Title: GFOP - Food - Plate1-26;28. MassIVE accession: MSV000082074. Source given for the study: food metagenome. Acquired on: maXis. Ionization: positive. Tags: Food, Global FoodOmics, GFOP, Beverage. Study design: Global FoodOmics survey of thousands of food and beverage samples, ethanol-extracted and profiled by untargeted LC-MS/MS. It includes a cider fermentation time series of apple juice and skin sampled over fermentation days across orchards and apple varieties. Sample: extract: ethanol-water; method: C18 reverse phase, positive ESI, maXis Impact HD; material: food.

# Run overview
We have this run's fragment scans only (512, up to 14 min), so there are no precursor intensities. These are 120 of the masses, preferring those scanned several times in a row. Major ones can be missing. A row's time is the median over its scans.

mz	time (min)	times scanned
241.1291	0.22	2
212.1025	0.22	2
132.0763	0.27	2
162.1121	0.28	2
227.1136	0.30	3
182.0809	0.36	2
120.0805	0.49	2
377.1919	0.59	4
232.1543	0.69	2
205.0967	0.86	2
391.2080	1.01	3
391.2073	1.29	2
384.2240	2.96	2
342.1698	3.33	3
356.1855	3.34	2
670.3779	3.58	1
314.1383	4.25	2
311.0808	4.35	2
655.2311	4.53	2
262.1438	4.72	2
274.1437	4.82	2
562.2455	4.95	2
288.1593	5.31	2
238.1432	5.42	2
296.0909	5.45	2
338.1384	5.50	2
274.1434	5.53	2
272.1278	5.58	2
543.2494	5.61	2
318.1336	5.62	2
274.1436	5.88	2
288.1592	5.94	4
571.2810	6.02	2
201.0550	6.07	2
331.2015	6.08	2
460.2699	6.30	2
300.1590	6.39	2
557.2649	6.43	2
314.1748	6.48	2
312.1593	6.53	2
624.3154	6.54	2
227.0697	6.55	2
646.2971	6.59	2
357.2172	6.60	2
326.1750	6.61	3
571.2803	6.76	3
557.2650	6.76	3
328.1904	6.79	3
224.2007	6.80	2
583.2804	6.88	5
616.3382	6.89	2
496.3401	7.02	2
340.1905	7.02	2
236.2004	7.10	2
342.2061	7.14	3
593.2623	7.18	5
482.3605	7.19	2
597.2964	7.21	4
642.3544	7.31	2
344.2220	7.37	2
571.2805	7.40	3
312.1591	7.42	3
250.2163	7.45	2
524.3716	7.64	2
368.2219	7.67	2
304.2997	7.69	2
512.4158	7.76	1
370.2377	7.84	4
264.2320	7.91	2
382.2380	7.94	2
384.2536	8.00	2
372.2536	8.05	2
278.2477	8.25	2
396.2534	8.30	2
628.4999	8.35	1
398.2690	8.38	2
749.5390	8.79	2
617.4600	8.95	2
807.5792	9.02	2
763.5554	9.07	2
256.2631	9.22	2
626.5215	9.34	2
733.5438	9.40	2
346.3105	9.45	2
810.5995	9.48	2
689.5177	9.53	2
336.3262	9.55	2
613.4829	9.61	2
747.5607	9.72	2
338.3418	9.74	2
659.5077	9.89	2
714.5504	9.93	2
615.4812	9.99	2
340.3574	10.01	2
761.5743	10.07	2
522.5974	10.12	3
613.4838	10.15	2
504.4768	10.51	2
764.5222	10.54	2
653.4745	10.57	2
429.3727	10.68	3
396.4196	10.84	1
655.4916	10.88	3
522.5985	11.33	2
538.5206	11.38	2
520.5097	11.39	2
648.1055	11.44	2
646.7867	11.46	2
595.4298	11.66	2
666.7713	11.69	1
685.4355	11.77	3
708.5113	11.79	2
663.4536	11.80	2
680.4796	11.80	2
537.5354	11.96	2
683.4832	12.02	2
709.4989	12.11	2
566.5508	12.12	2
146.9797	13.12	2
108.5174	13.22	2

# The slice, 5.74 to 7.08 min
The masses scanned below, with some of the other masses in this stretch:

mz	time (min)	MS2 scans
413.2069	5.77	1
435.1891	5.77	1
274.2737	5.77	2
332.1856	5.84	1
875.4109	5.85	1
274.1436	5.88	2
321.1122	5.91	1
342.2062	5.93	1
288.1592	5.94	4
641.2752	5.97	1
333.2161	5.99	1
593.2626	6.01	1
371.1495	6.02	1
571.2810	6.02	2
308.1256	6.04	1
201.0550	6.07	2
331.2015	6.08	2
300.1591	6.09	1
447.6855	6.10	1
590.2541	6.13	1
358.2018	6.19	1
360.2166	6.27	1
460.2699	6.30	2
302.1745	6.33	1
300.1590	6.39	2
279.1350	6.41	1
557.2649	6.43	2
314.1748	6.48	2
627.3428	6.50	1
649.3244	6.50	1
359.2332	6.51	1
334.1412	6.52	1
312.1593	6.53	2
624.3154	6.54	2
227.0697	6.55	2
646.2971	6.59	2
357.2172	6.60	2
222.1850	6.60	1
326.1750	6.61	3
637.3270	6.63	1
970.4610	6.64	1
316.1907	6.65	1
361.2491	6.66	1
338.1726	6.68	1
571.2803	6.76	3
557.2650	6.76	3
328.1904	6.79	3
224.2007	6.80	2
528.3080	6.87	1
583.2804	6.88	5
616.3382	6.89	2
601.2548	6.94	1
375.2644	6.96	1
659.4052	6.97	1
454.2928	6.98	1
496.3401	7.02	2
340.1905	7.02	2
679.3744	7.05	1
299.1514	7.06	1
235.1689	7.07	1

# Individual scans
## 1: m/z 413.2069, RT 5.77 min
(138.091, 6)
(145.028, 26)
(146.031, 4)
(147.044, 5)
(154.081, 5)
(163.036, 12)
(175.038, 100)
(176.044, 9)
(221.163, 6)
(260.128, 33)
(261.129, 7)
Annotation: Ion C23H29N2O5+, likely [M+H]+ of C23H28N2O5; structure open. (p = 0.82).
Annotated peaks: 260.128 = C15H18NO3+ | 221.163 = C13H21N2O+ | 175.038 = C10H7O3+ | 147.044 = C9H7O2+ | 145.028 = C9H5O2+ | 138.091 = C8H12NO+

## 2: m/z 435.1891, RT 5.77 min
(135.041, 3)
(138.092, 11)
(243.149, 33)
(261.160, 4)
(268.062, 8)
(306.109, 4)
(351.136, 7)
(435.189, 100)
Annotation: Appears at about the same time as scan 1, and together they fit one molecule, C23H28N2O5, as [M+H]+ there and [M+Na]+ here. The ion is then C23H28N2NaO5+.
Annotated peaks: 435.189 = precursor | 306.109 = C17H17NNaO3+ | 243.149 = C15H19N2O+ | 135.041 = C6H8NaO2+

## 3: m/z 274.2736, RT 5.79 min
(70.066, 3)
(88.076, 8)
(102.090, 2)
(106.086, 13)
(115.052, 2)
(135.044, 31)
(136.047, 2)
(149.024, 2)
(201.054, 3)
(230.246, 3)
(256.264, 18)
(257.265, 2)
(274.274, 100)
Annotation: The ion is C16H36NO2+. (p = 1.00).
Annotated peaks: 274.274 = precursor | 256.264 = C16H34NO+ (loss of H2O) | 230.246 = C14H32NO+ (loss of C2H4O)

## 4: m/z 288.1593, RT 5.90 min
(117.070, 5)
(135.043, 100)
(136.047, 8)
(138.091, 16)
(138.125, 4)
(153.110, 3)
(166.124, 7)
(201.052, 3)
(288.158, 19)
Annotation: Ion C17H22NO3+, likely [M+H]+ of C17H21NO3; structure open. (p = 0.90). Likely class: Benzodioxoles. A better scan would help confirm this.
Annotated peaks: 288.158 = precursor | 138.091 = C8H12NO+ | 135.043 = C8H7O2+ | 117.070 = C9H9+

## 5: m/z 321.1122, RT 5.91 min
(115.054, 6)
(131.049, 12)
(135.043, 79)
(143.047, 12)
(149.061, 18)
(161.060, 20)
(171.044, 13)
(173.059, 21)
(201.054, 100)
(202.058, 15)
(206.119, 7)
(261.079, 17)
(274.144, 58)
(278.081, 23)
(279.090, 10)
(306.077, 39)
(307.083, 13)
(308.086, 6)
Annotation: Ion formula probably C20H17O4+. A better scan would help confirm this. (p = 0.77).
Structure candidates for C20H16O4 [M+H]+, most likely first: 6-hydroxy-8,8-dimethyl-2-phenylpyrano[2,3-h]chromen-4-one, CC1(C)C=Cc2c(c(O)cc3c(=O)cc(-c4ccccc4)oc23)O1, p=0.12 | Erythrinin A, CC1(C)C=Cc2cc3c(=O)c(-c4ccc(O)cc4)coc3cc2O1, p=0.06 | none of these, p=0.82
Annotated peaks: 201.054 = C12H9O3+ | 173.059 = C11H9O2+ | 171.044 = C11H7O2+ | 161.060 = C10H9O2+ | 135.043 = C8H7O2+ | 131.049 = C9H7O+ | 115.054 = C9H7+

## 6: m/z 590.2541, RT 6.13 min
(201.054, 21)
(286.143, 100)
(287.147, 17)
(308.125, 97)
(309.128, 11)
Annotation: Tentative formulas, best first: C37H36NO6+ 0.38.

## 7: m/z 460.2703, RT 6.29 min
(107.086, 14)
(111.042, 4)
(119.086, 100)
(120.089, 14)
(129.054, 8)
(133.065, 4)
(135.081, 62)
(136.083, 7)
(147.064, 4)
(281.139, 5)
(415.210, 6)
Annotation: Ion formula probably C26H38NO6+. A better scan would help confirm this. (p = 0.68).
Annotated peaks: 415.210 = C24H31O6+ (loss of C2H7N) | 135.081 = C9H11O+ | 133.065 = C9H9O+ | 129.054 = C6H9O3+ | 119.086 = C9H11+ | 107.086 = C8H11+

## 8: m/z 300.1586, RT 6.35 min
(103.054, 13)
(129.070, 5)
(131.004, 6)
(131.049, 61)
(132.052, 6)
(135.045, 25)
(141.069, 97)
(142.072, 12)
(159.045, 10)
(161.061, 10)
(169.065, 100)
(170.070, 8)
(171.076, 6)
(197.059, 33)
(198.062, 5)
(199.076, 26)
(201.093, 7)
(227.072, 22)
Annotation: Ion formula probably C18H22NO3+. This spectrum alone may not be enough to confirm it. (p = 0.57).
Annotated peaks: 197.059 = C13H9O2+ | 169.065 = C12H9O+ | 141.069 = C11H9+ | 131.049 = C9H7O+ | 129.070 = C10H9+ | 103.054 = C8H7+

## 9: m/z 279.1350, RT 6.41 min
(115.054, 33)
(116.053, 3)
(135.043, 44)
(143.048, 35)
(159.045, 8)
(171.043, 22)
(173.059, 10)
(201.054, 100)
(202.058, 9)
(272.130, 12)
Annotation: Low-mass fragments fit 115.054 C9H7+. Tentative formulas, best first: C14H19N2O4+ 0.18.

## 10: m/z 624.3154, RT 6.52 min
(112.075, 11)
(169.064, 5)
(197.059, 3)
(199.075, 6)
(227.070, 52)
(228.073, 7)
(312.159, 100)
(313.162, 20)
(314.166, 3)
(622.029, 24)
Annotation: Low-mass fragments fit 112.075 C6H10NO+. Tentative formulas, best first: C35H46NO9+ 0.23.

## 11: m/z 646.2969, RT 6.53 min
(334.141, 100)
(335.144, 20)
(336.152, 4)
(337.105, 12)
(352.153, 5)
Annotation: Tentative formulas, best first: C30H49NO12P+ 0.15.

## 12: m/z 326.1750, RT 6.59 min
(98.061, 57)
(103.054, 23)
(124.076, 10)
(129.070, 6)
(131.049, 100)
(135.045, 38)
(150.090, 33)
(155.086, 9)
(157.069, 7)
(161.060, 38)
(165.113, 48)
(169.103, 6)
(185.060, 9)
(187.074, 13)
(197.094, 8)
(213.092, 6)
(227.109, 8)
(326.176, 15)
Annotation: [M+H]+ of C20H23NO3; best candidate, uncertain: O=C(C=CC=CCCC=Cc1ccc2c(c1)OCO2)N1CCCC1. (p = 0.65). Likely class: Benzodioxoles.
Structure candidates for C20H23NO3 [M+H]+, most likely first: O=C(C=CC=CCCC=Cc1ccc2c(c1)OCO2)N1CCCC1, p=0.65 | none of these, p=0.35
Annotated peaks: 326.176 = precursor | 187.074 = C12H11O2+ | 185.060 = C12H9O2+ | 161.060 = C10H9O2+ | 155.086 = C12H11+ | 150.090 = C9H12NO+ | 131.049 = C9H7O+ | 129.070 = C10H9+ | 103.054 = C8H7+ | 98.061 = C5H8NO+

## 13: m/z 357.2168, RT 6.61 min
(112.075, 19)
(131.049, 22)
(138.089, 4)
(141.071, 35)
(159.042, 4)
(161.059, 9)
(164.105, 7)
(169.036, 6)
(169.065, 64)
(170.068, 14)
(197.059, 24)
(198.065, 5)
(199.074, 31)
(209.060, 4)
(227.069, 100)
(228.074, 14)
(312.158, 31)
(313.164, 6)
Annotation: Ion C21H29N2O3+, likely [M+H]+ of C21H28N2O3; structure open. (p = 0.88).
Annotated peaks: 312.158 = C19H22NO3+ (loss of C2H7N) | 227.069 = C14H11O3+ | 199.074 = C13H11O2+ | 197.059 = C13H9O2+ | 169.065 = C12H9O+ | 161.059 = C10H9O2+ | 131.049 = C9H7O+ | 112.075 = C6H10NO+

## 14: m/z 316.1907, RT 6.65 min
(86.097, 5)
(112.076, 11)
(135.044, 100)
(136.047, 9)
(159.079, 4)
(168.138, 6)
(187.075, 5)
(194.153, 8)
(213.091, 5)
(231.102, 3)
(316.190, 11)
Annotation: Tentative: piperettine (C19H25NO3, [M+H]+), O=C(CCCCC=Cc1ccc2c(c1)OCO2)N1CCCCC1, or a close isomer. Class: Benzodioxoles.
Annotated peaks: 316.190 = precursor | 231.102 = C14H15O3+ (loss of C5H11N) | 194.153 = C12H20NO+ | 187.075 = C12H11O2+ | 135.044 = C8H7O2+ | 112.076 = C6H10NO+

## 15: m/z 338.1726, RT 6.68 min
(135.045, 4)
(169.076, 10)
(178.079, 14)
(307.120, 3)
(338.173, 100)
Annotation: Comes out with scan 14, and together they fit one molecule, C19H25NO3, as [M+H]+ there and [M+Na]+ here. That would make the ion C19H25NNaO3+.

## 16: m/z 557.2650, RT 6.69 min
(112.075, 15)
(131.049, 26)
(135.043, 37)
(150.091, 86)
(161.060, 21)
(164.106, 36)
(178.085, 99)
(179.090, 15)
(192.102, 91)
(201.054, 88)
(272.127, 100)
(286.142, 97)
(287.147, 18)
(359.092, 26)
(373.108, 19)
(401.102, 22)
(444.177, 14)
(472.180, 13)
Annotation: Ion formula probably C33H37N2O6+. (p = 0.59).
Structure candidates for C33H36N2O6 [M+H]+, most likely first: Dipiperamide C, O=C(C1C(C=Cc2ccc3c(c2)OCO3)C(C=Cc2ccc3c(c2)OCO3)C1C(=O)N1CCCC1)N1CCCCC1, p=0.40 | none of these, p=0.60
Annotated peaks: 401.102 = C24H17O6+ | 373.108 = C23H17O5+ | 359.092 = C22H15O5+ | 286.142 = C17H20NO3+ | 272.127 = C16H18NO3+ | 201.054 = C12H9O3+ | 192.102 = C11H14NO2+ | 178.085 = C10H12NO2+ | 164.106 = C10H14NO+ | 161.060 = C10H9O2+ | 150.091 = C9H12NO+ | 135.043 = C8H7O2+ | 131.049 = C9H7O+ | 112.075 = C6H10NO+

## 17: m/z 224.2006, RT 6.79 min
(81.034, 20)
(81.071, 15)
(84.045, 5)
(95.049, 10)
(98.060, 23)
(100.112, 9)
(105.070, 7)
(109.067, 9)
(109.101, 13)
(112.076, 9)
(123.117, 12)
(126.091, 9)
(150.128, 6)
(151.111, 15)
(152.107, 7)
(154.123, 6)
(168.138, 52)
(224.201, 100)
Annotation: Likely the lipid FA 10:2 amide of isobutylamine (C14H25NO, [M+H]+). (p = 0.77).
Annotated peaks: 224.201 = precursor | 168.138 = C10H18NO+ (loss of C4H8) | 152.107 = C9H14NO+ (loss of C5H12) | 151.111 = C10H15O+ (loss of C4H11N) | 150.128 = C10H16N+ (loss of C4H10O) | 126.091 = C7H12NO+ (loss of C7H14) | 123.117 = C9H15+ | 112.076 = C6H10NO+ | 109.101 = C8H13+ | 105.070 = C8H9+ | 100.112 = C6H14N+ | 98.060 = C5H8NO+ | 95.049 = C6H7O+ | 84.045 = C4H6NO+ | 81.034 = C5H5O+

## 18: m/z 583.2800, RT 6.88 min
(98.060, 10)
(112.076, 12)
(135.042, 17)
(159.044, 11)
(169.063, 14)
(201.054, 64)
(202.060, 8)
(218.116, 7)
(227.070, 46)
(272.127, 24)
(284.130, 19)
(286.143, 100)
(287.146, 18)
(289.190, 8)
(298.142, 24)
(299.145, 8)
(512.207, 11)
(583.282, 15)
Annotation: Ion C35H39N2O6+, likely [M+H]+ of C35H38N2O6; structure open. (p = 0.90). Likely class: Benzodioxoles.
Annotated peaks: 583.282 = precursor | 512.207 = C31H30NO6+ (loss of C4H9N) | 298.142 = C18H20NO3+ | 289.190 = C17H25N2O2+ | 286.143 = C17H20NO3+ | 284.130 = C20H16N2+• | 272.127 = C16H18NO3+ | 227.070 = C14H11O3+ | 218.116 = C13H16NO2+ | 201.054 = C12H9O3+ | 169.063 = C12H9O+ | 159.044 = C10H7O2+ | 112.076 = C6H10NO+ | 98.060 = C5H8NO+

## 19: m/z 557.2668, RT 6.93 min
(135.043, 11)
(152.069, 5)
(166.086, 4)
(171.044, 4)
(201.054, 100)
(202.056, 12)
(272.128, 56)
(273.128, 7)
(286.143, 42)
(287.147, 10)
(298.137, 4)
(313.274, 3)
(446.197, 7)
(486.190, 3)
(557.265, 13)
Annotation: Ion C33H37N2O6+, likely [M+H]+ of C33H36N2O6; structure open. (p = 0.92). Likely class: Benzodioxoles.
Structure candidates for C33H36N2O6 [M+H]+, most likely first: O=C(C=CC1C(c2ccc3c(c2)OCO3)C(C=CC(=O)N2CCCC2)C1c1ccc2c(c1)OCO2)N1CCCCC1 (in silico), p=0.14 | Dipiperamide C, O=C(C1C(C=Cc2ccc3c(c2)OCO3)C(C=Cc2ccc3c(c2)OCO3)C1C(=O)N1CCCC1)N1CCCCC1, p=0.06 | O=C(C1C=CC(c2ccc3c(c2)OCO3)C(C(=O)N2CCCC2)C1C=Cc1ccc2c(c1)OCO2)N1CCCCC1 (in silico), p=0.03 | none of these, p=0.77
Annotated peaks: 557.265 = precursor | 286.143 = C17H20NO3+ | 272.128 = C16H18NO3+ | 201.054 = C12H9O3+ | 171.044 = C11H7O2+ | 166.086 = C9H12NO2+ | 152.069 = C8H10NO2+ | 135.043 = C8H7O2+

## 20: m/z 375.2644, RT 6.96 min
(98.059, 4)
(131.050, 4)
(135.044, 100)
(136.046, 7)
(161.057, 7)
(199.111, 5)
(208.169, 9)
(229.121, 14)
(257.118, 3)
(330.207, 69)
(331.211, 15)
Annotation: Ion C22H35N2O3+, likely [M+H]+ of C22H34N2O3; structure open. (p = 0.77). Likely class: Benzodioxoles.
Annotated peaks: 330.207 = C20H28NO3+ (loss of C2H7N) | 229.121 = C15H17O2+ | 208.169 = C13H22NO+ | 199.111 = C14H15O+ | 135.044 = C8H7O2+ | 131.050 = C9H7O+ | 98.059 = C5H8NO+

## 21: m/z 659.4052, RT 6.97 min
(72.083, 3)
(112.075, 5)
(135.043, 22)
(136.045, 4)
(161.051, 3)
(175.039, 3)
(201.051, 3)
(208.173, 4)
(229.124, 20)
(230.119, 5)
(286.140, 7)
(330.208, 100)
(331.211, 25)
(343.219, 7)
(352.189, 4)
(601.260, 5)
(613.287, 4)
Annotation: The ion is C40H55N2O6+. (p = 0.94). Likely class: Benzodioxoles.
Annotated peaks: 330.208 = C23H26N2+• | 135.043 = C8H7O2+ | 112.075 = C6H10NO+

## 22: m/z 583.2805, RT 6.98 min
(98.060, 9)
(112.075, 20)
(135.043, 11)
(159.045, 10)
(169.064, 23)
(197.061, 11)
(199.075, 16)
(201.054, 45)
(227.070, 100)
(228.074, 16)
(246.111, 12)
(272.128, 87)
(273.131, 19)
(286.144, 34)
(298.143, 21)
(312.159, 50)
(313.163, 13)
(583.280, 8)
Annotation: Ion C35H39N2O6+, likely [M+H]+ of C35H38N2O6; structure open. (p = 0.92).
Annotated peaks: 583.280 = precursor | 312.159 = C19H22NO3+ | 298.143 = C18H20NO3+ | 286.144 = C17H20NO3+ | 272.128 = C16H18NO3+ | 246.111 = C14H16NO3+ | 227.070 = C14H11O3+ | 201.054 = C12H9O3+ | 199.075 = C13H11O2+ | 169.064 = C12H9O+ | 135.043 = C8H7O2+ | 112.075 = C6H10NO+ | 98.060 = C5H8NO+

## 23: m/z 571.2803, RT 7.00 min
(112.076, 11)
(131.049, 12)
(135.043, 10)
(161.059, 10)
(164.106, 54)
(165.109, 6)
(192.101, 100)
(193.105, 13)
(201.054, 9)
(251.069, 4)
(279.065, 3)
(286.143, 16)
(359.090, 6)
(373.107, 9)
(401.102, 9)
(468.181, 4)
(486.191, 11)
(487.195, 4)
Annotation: Ion C34H39N2O6+, likely [M+H]+ of C34H38N2O6; structure open. (p = 0.97). Likely class: Benzodioxoles.
Structure candidates for C34H38N2O6 [M+H]+, most likely first: O=C(C=CC1C(C(=O)N2CCCCC2)C(C=Cc2ccc3c(c2)OCO3)C1c1ccc2c(c1)OCO2)N1CCCCC1, p=0.06 | O=C(C1C=CC(c2ccc3c(c2)OCO3)C(C=Cc2ccc3c(c2)OCO3)C1C(=O)N1CCCCC1)N1CCCCC1, p=0.04 | none of these, p=0.90
Annotated peaks: 486.191 = C29H28NO6+ (loss of C5H11N) | 468.181 = C29H26NO5+ | 401.102 = C24H17O6+ | 373.107 = C23H17O5+ | 359.090 = C22H15O5+ | 286.143 = C17H20NO3+ | 251.069 = C16H11O3+ | 201.054 = C12H9O3+ | 192.101 = C11H14NO2+ | 164.106 = C10H14NO+ | 161.059 = C10H9O2+ | 135.043 = C8H7O2+ | 131.049 = C9H7O+ | 112.076 = C6H10NO+

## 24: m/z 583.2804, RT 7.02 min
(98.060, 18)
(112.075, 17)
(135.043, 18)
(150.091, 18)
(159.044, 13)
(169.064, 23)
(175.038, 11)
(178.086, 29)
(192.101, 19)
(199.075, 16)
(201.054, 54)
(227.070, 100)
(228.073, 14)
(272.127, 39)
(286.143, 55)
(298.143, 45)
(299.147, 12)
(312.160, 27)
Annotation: Ion C35H39N2O6+, likely [M+H]+ of C35H38N2O6; structure open. (p = 0.92).
Annotated peaks: 312.160 = C19H22NO3+ | 298.143 = C18H20NO3+ | 286.143 = C17H20NO3+ | 272.127 = C16H18NO3+ | 227.070 = C14H11O3+ | 201.054 = C12H9O3+ | 199.075 = C13H11O2+ | 192.101 = C11H14NO2+ | 178.086 = C10H12NO2+ | 175.038 = C10H7O3+ | 169.064 = C12H9O+ | 159.044 = C10H7O2+ | 150.091 = C9H12NO+ | 135.043 = C8H7O2+ | 112.075 = C6H10NO+ | 98.060 = C5H8NO+

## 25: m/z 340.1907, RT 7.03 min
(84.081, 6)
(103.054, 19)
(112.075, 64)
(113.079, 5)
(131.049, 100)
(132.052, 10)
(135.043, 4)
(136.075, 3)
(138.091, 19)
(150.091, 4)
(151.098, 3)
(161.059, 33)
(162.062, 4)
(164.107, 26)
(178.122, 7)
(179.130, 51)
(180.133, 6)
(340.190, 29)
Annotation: The ion is C21H26NO3+. (p = 0.99). Likely class: Benzodioxoles.
Annotated peaks: 340.190 = precursor | 179.130 = C11H17NO+• | 178.122 = C11H16NO+ | 164.107 = C10H14NO+ | 161.059 = C10H9O2+ | 138.091 = C8H12NO+ | 131.049 = C9H7O+ | 112.075 = C6H10NO+ | 103.054 = C8H7+ | 84.081 = C5H10N+

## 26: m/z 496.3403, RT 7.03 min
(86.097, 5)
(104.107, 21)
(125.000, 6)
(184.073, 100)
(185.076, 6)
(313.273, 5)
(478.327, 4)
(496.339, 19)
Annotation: Lipid: LPC 16:0 (C24H50NO7P, [M+H]+).
Annotated peaks: 496.339 = precursor | 313.273 = C19H37O3+ | 184.073 = C5H15NO4P+ | 125.000 = C2H6O4P+ | 104.107 = C5H14NO+ | 86.097 = C5H12N+

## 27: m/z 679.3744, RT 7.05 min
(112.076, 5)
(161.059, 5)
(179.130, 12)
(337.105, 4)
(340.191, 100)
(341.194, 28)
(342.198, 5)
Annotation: The ion is C42H51N2O6+. (p = 0.97).
Annotated peaks: 340.191 = C21H26NO3+ | 179.130 = C11H17NO+• | 161.059 = C10H9O2+ | 112.076 = C6H10NO+

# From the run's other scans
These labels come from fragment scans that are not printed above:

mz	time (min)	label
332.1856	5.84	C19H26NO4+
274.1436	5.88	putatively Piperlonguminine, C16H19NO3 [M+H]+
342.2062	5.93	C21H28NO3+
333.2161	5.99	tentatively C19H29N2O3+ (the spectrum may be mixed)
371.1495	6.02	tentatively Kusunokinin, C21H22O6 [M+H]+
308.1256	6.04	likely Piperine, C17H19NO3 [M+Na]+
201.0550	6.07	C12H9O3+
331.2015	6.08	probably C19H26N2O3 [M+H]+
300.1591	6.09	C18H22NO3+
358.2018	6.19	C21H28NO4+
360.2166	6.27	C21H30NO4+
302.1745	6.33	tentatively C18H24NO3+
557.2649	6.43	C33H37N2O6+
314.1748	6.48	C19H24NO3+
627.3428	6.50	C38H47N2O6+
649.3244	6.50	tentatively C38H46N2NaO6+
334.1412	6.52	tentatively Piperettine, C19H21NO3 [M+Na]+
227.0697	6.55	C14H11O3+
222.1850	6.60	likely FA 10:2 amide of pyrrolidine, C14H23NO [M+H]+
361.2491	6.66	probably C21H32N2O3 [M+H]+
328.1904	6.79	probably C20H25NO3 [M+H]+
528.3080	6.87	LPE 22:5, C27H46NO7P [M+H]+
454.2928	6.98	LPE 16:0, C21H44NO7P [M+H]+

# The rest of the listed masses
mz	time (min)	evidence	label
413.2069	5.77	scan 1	probably C23H28N2O5 [M+H]+
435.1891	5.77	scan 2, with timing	probably [M+Na]+ of the molecule that gives 413.2069 (C23H28N2O5)
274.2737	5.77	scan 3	C16H36NO2+
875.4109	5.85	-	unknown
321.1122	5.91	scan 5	tentatively C20H17O4+
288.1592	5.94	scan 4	probably C17H21NO3 [M+H]+
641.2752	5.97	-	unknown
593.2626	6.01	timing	probably [2M+Na]+ of the molecule that gives 308.1256 (likely Piperine)
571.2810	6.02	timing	probably [2M+H]+ of the molecule that gives 308.1256 (likely Piperine)
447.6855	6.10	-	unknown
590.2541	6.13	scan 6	unknown
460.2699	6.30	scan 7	tentatively C26H38NO6+
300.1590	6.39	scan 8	tentatively C18H22NO3+
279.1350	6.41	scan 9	unknown
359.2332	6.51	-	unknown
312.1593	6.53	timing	probably [M+H]+ of the molecule that gives 334.1412 (tentatively Piperettine)
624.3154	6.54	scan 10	unknown
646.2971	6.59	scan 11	unknown
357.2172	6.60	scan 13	probably C21H28N2O3 [M+H]+
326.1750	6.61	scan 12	tentatively O=C(C=CC=CCCC=Cc1ccc2c(c1)OCO2)N1CCCC1, C20H23NO3 [M+H]+
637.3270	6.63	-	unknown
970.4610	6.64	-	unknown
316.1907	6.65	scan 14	tentatively piperettine or an isomer, C19H25NO3 [M+H]+
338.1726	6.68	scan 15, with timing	probably [M+Na]+ of the molecule that gives 316.1907 (tentatively piperettine or an isomer)
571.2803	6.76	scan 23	probably C34H38N2O6 [M+H]+
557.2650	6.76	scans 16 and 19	probably C33H36N2O6 [M+H]+
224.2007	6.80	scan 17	likely FA 10:2 amide of isobutylamine, C14H25NO [M+H]+
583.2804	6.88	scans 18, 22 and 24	probably C35H38N2O6 [M+H]+
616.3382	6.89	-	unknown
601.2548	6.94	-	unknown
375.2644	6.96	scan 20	probably C22H34N2O3 [M+H]+
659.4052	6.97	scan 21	C40H55N2O6+
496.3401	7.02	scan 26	LPC 16:0, C24H50NO7P [M+H]+
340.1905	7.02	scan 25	C21H26NO3+
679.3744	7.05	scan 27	C42H51N2O6+
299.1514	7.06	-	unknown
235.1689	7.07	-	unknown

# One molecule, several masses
- At 5.77 min, 2 masses probably come from one molecule, C23H28N2O5: 413.2069 [M+H]+ and 435.1891 [M+Na]+.
- At 6.04 min, 3 masses probably come from one molecule, likely Piperine (C17H19NO3): 308.1256 [M+Na]+, 571.2810 [2M+H]+ and 593.2626 [2M+Na]+.
- At 6.52 min, 2 masses probably come from one molecule, tentatively Piperettine (C19H21NO3): 334.1412 [M+Na]+ and 312.1593 [M+H]+.
- At 6.65 min, 2 masses probably come from one molecule, tentatively piperettine or an isomer (C19H25NO3): 316.1907 [M+H]+ and 338.1726 [M+Na]+.